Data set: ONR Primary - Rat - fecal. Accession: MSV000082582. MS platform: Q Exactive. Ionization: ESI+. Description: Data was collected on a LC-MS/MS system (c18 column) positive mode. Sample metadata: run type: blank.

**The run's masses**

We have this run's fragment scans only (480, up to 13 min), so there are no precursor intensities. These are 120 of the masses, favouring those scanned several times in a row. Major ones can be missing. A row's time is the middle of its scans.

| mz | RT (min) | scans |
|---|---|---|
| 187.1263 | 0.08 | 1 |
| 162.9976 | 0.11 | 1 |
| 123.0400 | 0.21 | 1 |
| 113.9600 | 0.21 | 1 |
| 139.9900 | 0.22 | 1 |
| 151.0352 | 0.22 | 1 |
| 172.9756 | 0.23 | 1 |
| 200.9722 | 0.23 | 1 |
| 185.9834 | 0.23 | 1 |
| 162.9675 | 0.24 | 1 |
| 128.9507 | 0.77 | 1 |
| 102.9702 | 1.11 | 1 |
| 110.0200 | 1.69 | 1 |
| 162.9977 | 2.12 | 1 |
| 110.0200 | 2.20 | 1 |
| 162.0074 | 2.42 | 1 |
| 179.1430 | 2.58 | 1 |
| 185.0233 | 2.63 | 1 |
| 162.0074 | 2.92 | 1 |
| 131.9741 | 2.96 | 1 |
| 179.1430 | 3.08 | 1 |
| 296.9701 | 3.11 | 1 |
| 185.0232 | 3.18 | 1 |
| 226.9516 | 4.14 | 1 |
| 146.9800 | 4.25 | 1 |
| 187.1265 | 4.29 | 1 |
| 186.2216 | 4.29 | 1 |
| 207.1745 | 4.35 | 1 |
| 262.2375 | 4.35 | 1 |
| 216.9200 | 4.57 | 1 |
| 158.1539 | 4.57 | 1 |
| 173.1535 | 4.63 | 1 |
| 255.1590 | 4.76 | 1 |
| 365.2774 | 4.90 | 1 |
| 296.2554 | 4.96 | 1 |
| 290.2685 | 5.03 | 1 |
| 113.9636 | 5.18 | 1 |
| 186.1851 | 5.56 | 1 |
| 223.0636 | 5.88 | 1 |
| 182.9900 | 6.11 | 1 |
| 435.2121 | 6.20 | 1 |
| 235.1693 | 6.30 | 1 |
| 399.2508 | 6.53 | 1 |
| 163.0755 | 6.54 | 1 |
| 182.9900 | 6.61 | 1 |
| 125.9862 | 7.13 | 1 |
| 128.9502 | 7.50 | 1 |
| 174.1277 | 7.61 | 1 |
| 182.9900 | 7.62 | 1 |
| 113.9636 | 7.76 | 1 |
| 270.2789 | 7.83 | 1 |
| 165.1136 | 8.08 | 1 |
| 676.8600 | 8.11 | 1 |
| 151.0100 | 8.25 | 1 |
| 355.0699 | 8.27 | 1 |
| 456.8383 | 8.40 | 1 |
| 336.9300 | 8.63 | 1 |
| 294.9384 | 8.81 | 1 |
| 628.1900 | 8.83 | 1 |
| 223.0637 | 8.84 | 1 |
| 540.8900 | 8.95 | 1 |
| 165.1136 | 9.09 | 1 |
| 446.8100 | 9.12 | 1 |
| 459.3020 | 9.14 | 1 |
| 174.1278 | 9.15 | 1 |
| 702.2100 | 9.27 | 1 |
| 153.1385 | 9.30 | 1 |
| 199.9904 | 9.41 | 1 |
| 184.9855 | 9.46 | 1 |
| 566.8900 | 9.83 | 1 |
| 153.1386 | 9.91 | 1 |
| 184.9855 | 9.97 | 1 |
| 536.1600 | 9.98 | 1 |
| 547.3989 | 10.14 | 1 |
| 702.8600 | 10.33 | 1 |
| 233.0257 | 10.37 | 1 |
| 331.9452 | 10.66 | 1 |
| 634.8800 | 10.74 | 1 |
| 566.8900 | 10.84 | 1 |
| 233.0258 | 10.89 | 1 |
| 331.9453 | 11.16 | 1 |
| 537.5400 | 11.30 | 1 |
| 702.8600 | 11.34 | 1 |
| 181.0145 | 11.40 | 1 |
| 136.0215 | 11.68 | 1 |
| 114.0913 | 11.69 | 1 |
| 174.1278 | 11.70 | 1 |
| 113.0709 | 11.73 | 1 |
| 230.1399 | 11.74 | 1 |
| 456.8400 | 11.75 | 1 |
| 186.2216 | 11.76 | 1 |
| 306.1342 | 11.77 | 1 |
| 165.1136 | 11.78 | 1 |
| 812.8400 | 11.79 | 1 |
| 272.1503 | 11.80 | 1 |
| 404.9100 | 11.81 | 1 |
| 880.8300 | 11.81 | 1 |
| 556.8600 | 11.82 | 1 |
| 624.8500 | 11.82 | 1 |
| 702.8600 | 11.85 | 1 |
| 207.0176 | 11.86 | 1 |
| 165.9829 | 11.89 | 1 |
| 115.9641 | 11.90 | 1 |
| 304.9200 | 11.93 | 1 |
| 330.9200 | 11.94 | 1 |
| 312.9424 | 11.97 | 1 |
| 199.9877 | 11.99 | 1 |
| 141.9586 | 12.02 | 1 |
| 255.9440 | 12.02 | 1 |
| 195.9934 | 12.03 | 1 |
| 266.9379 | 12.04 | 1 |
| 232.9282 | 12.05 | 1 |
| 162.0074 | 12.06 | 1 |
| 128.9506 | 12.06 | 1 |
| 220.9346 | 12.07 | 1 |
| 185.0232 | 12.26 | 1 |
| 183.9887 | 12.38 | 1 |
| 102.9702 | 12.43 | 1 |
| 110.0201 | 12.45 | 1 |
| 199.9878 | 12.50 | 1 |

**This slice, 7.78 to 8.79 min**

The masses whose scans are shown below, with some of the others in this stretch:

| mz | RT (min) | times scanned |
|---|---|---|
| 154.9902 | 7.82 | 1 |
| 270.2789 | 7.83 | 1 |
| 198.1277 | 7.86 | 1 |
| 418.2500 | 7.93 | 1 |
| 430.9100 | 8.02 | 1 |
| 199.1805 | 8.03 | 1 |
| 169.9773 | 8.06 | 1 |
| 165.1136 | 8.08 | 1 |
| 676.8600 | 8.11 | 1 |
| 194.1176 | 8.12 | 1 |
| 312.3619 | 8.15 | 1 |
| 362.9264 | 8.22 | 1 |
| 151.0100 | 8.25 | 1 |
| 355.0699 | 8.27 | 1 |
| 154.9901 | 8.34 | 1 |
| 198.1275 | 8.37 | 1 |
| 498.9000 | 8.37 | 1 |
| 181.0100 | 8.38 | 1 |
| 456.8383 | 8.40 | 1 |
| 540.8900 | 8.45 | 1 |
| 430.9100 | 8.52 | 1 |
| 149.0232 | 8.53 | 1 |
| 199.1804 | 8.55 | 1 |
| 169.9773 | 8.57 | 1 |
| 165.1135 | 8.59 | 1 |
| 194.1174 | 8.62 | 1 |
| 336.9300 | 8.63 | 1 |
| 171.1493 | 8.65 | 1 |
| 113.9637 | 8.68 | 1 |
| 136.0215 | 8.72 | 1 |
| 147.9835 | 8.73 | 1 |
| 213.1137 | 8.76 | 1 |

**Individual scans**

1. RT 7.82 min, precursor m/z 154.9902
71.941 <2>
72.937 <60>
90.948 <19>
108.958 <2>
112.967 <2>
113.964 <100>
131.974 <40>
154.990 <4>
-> Reads as inorganic or metal-containing ion. (p = 0.80)

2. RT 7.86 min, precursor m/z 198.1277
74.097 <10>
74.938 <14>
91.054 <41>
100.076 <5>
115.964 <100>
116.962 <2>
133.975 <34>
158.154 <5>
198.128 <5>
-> Composition C14H16N+; not identified further. Some main peaks are unassigned, so the spectrum may be mixed.

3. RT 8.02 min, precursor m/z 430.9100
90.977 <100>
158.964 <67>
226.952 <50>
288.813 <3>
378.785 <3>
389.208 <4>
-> Reads as salt cluster ion. (p = 0.80)

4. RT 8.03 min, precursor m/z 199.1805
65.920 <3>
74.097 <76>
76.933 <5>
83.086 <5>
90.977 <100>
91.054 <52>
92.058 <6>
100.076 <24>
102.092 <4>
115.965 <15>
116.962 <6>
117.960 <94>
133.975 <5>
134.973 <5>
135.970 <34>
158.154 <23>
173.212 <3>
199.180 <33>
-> Ion formula probably C11H23N2O+. Some main peaks are unassigned, so the spectrum may be mixed.

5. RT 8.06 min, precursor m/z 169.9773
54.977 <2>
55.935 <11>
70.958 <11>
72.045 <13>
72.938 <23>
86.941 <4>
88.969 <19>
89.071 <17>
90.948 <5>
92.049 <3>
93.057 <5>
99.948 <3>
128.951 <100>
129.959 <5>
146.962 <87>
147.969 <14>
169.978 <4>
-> Reads as inorganic or metal-containing ion. (p = 0.80)

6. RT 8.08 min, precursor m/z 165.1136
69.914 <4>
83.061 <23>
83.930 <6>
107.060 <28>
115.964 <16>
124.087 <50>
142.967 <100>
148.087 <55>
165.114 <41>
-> Ion formula probably C8H13N4+. (p = 0.80).
Peak formulas, by exact mass: 165.114: precursor; 148.087: C8H10N3+ (loss of NH3); 124.087: C6H10N3+ (loss of C2H3N); 107.060: C6H7N2+ (loss of C2H6N2); 83.061: C4H7N2+ (loss of C4H6N2)

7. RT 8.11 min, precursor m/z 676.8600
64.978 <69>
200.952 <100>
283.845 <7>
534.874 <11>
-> Reads as inorganic or metal-containing ion. (p = 0.65)

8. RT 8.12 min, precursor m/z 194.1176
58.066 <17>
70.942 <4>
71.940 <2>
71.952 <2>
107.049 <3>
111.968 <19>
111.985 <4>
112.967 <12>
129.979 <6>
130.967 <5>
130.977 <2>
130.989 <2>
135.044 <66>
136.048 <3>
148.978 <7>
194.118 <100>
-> C11H16NO2+; most likely C11H16NO2 as [M]+. No structure assigned. (p = 0.75).
Possible structures for C11H16NO2 [M]+ (probability): (4-carboxyphenyl)methyl-trimethylazanium, C[N+](C)(C)Cc1ccc(C(=O)O)cc1: 53%; none of these: 47%
Peak formulas, by exact mass: 194.118: precursor; 135.044: C8H7O2+ (loss of C3H9N); 107.049: C7H7O+ (loss of C4H9NO); 58.066: C3H8N+ (loss of C8H8O2)

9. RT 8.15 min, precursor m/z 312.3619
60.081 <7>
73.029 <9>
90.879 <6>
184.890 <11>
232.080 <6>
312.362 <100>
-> Ion formula probably C21H46N+.

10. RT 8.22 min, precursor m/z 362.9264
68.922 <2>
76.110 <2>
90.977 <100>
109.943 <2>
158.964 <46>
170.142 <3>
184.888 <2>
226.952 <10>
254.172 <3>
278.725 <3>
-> Reads as salt cluster ion. (p = 0.94)

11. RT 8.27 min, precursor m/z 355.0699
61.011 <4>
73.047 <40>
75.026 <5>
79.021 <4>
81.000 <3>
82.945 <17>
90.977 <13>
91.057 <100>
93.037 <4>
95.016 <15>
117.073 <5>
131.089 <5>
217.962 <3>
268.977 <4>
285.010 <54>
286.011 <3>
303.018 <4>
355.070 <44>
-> Reads as siloxane background ion. (p = 0.95)

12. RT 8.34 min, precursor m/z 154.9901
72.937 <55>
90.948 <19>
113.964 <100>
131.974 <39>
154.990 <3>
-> Reads as inorganic or metal-containing ion. (p = 0.80)

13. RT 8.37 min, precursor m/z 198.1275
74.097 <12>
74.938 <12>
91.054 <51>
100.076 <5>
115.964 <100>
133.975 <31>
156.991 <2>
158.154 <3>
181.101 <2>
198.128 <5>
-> Composition C14H16N+; not identified further. Some main peaks are unassigned, so the spectrum may be mixed.

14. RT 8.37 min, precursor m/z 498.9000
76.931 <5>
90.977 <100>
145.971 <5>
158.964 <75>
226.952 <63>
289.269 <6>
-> Reads as salt cluster ion. (p = 0.96)

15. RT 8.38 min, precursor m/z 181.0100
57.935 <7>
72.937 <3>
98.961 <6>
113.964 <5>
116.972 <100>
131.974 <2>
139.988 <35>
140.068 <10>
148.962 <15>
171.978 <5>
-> Reads as inorganic or metal-containing ion. (p = 0.80)

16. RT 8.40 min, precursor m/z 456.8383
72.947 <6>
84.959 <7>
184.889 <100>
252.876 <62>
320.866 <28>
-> Reads as inorganic or metal-containing ion. A better scan would help confirm this. (p = 0.78)

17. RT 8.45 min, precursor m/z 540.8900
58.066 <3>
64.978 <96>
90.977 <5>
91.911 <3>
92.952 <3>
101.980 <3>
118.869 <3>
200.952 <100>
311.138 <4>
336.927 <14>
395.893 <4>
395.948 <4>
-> Reads as inorganic or metal-containing ion. (p = 0.80)

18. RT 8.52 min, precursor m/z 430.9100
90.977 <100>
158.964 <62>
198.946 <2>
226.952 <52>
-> Reads as salt cluster ion. (p = 0.80)

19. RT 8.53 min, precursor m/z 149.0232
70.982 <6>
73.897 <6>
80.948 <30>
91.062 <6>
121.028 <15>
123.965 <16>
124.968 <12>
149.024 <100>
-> Composition C8H5O3+; not identified further.

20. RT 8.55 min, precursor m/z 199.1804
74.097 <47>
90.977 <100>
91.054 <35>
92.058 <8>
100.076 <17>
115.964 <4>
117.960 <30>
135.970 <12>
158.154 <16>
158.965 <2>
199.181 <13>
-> Ion formula probably C11H23N2O+. Some main peaks are unassigned, so the spectrum may be mixed.

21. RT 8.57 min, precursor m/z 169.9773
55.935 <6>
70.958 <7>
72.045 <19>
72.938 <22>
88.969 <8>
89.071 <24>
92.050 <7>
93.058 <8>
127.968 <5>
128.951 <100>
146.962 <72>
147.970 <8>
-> Reads as inorganic or metal-containing ion. (p = 0.80)

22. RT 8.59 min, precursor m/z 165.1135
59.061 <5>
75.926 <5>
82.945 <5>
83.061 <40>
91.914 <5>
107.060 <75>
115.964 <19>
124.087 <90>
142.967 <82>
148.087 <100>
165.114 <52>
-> Ion formula probably C8H13N4+. (p = 0.80).
Peak formulas, by exact mass: 165.114: precursor; 148.087: C8H10N3+ (loss of NH3); 124.087: C6H10N3+ (loss of C2H3N); 107.060: C6H7N2+ (loss of C2H6N2); 83.061: C4H7N2+ (loss of C4H6N2); 59.061: C2H7N2+ (loss of C6H6N2)

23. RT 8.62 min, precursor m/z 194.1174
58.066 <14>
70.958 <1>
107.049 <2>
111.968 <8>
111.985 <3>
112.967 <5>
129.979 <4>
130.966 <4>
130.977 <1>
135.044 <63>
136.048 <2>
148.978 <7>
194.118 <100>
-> C11H16NO2+; most likely C11H16NO2 as [M]+. No structure assigned. (p = 0.74).
Possible structures for C11H16NO2 [M]+ (probability): (4-carboxyphenyl)methyl-trimethylazanium, C[N+](C)(C)Cc1ccc(C(=O)O)cc1: 53%; none of these: 47%
Peak formulas, by exact mass: 194.118: precursor; 135.044: C8H7O2+ (loss of C3H9N); 58.066: C3H8N+ (loss of C8H8O2)

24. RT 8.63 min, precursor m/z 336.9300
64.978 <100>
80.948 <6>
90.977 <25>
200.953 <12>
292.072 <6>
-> Reads as inorganic or metal-containing ion. (p = 0.80)

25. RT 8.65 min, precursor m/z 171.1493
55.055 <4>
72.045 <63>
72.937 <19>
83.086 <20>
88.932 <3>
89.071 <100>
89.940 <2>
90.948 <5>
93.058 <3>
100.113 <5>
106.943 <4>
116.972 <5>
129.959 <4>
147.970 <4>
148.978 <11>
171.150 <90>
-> Tentatively 3-Cyclohexyl-1,1-dimethylurea, CN(C)C(=O)NC1CCCCC1 (C9H18N2O, [M+H]+). (p = 0.59).
Possible structures for C9H18N2O [M+H]+ (probability): 3-Cyclohexyl-1,1-dimethylurea, CN(C)C(=O)NC1CCCCC1: 59%; none of these: 41%
Peak formulas, by exact mass: 171.150: precursor; 100.113: C6H14N+ (loss of C3H5NO); 89.071: C3H9N2O+ (loss of C6H10); 83.086: C6H11+ (loss of C3H8N2O); 72.045: C3H6NO+ (loss of C6H13N); 55.055: C4H7+ (loss of C5H12N2O)

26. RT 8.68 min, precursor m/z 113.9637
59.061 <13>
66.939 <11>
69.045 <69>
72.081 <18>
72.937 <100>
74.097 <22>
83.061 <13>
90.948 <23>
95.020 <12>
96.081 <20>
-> Probably not a sample metabolite as such: iron adduct ion, FeC2H4NO+. A better scan would help confirm this. (p = 0.95)

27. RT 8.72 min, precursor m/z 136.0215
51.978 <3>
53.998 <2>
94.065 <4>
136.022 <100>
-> Ion formula probably C7H6NS+.

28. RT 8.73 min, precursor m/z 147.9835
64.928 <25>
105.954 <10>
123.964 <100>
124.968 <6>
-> Reads as inorganic or metal-containing ion. (p = 0.80)

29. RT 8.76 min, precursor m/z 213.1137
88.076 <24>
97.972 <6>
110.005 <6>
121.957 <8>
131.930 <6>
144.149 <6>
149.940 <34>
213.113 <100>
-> Ion formula probably C12H13N4+. This ion alone may not settle the call.

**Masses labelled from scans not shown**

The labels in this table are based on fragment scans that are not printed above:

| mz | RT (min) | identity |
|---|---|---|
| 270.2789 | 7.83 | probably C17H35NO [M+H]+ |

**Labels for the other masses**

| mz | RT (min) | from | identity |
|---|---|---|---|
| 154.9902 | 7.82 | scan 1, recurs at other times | probably an inorganic or metal-containing ion (perhaps background, or a peak's tail) |
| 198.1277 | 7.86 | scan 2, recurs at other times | probably C14H16N+ (the spectrum may be mixed) (perhaps background, or a peak's tail) |
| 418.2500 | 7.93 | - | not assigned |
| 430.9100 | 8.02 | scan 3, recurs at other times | probably a salt cluster ion (perhaps background, or a peak's tail) |
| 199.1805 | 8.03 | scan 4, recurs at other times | tentatively C11H23N2O+ (the spectrum may be mixed) (perhaps background, or a peak's tail) |
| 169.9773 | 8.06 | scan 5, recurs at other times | probably an inorganic or metal-containing ion (perhaps background, or a peak's tail) |
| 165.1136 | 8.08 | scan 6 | tentatively C8H13N4+ |
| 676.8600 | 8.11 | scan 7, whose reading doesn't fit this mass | not assigned |
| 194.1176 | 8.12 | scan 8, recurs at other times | probably C11H16NO2 [M]+ (perhaps background, or a peak's tail) |
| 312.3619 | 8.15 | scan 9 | tentatively C21H46N+ |
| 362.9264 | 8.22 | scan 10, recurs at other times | probably a salt cluster ion (perhaps background, or a peak's tail) |
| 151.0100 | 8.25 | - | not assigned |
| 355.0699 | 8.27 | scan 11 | probably a siloxane background ion |
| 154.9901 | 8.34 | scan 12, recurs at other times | probably an inorganic or metal-containing ion (perhaps background, or a peak's tail) |
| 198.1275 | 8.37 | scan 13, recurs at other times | probably C14H16N+ (the spectrum may be mixed) (perhaps background, or a peak's tail) |
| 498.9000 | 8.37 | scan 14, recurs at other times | probably a salt cluster ion (perhaps background, or a peak's tail) |
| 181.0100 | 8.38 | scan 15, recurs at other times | probably an inorganic or metal-containing ion (perhaps background, or a peak's tail) |
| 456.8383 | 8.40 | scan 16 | probably an inorganic or metal-containing ion |
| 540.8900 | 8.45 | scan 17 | probably an inorganic or metal-containing ion |
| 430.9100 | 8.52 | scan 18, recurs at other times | probably a salt cluster ion (perhaps background, or a peak's tail) |
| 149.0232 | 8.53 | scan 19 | probably C8H5O3+ |
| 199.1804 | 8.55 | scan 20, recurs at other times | tentatively C11H23N2O+ (the spectrum may be mixed) (perhaps background, or a peak's tail) |
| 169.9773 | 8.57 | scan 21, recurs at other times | probably an inorganic or metal-containing ion (perhaps background, or a peak's tail) |
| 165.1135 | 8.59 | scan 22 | tentatively C8H13N4+ |
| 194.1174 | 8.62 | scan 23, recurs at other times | probably C11H16NO2 [M]+ (perhaps background, or a peak's tail) |
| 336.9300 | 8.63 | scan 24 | probably an inorganic or metal-containing ion |
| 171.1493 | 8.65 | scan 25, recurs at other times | tentatively 3-Cyclohexyl-1,1-dimethylurea, C9H18N2O [M+H]+ (perhaps background, or a peak's tail) |
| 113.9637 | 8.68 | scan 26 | probably an iron adduct ion |
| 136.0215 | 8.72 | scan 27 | tentatively C7H6NS+ |
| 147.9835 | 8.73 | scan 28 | probably an inorganic or metal-containing ion |
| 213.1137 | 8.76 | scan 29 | tentatively C12H13N4+ |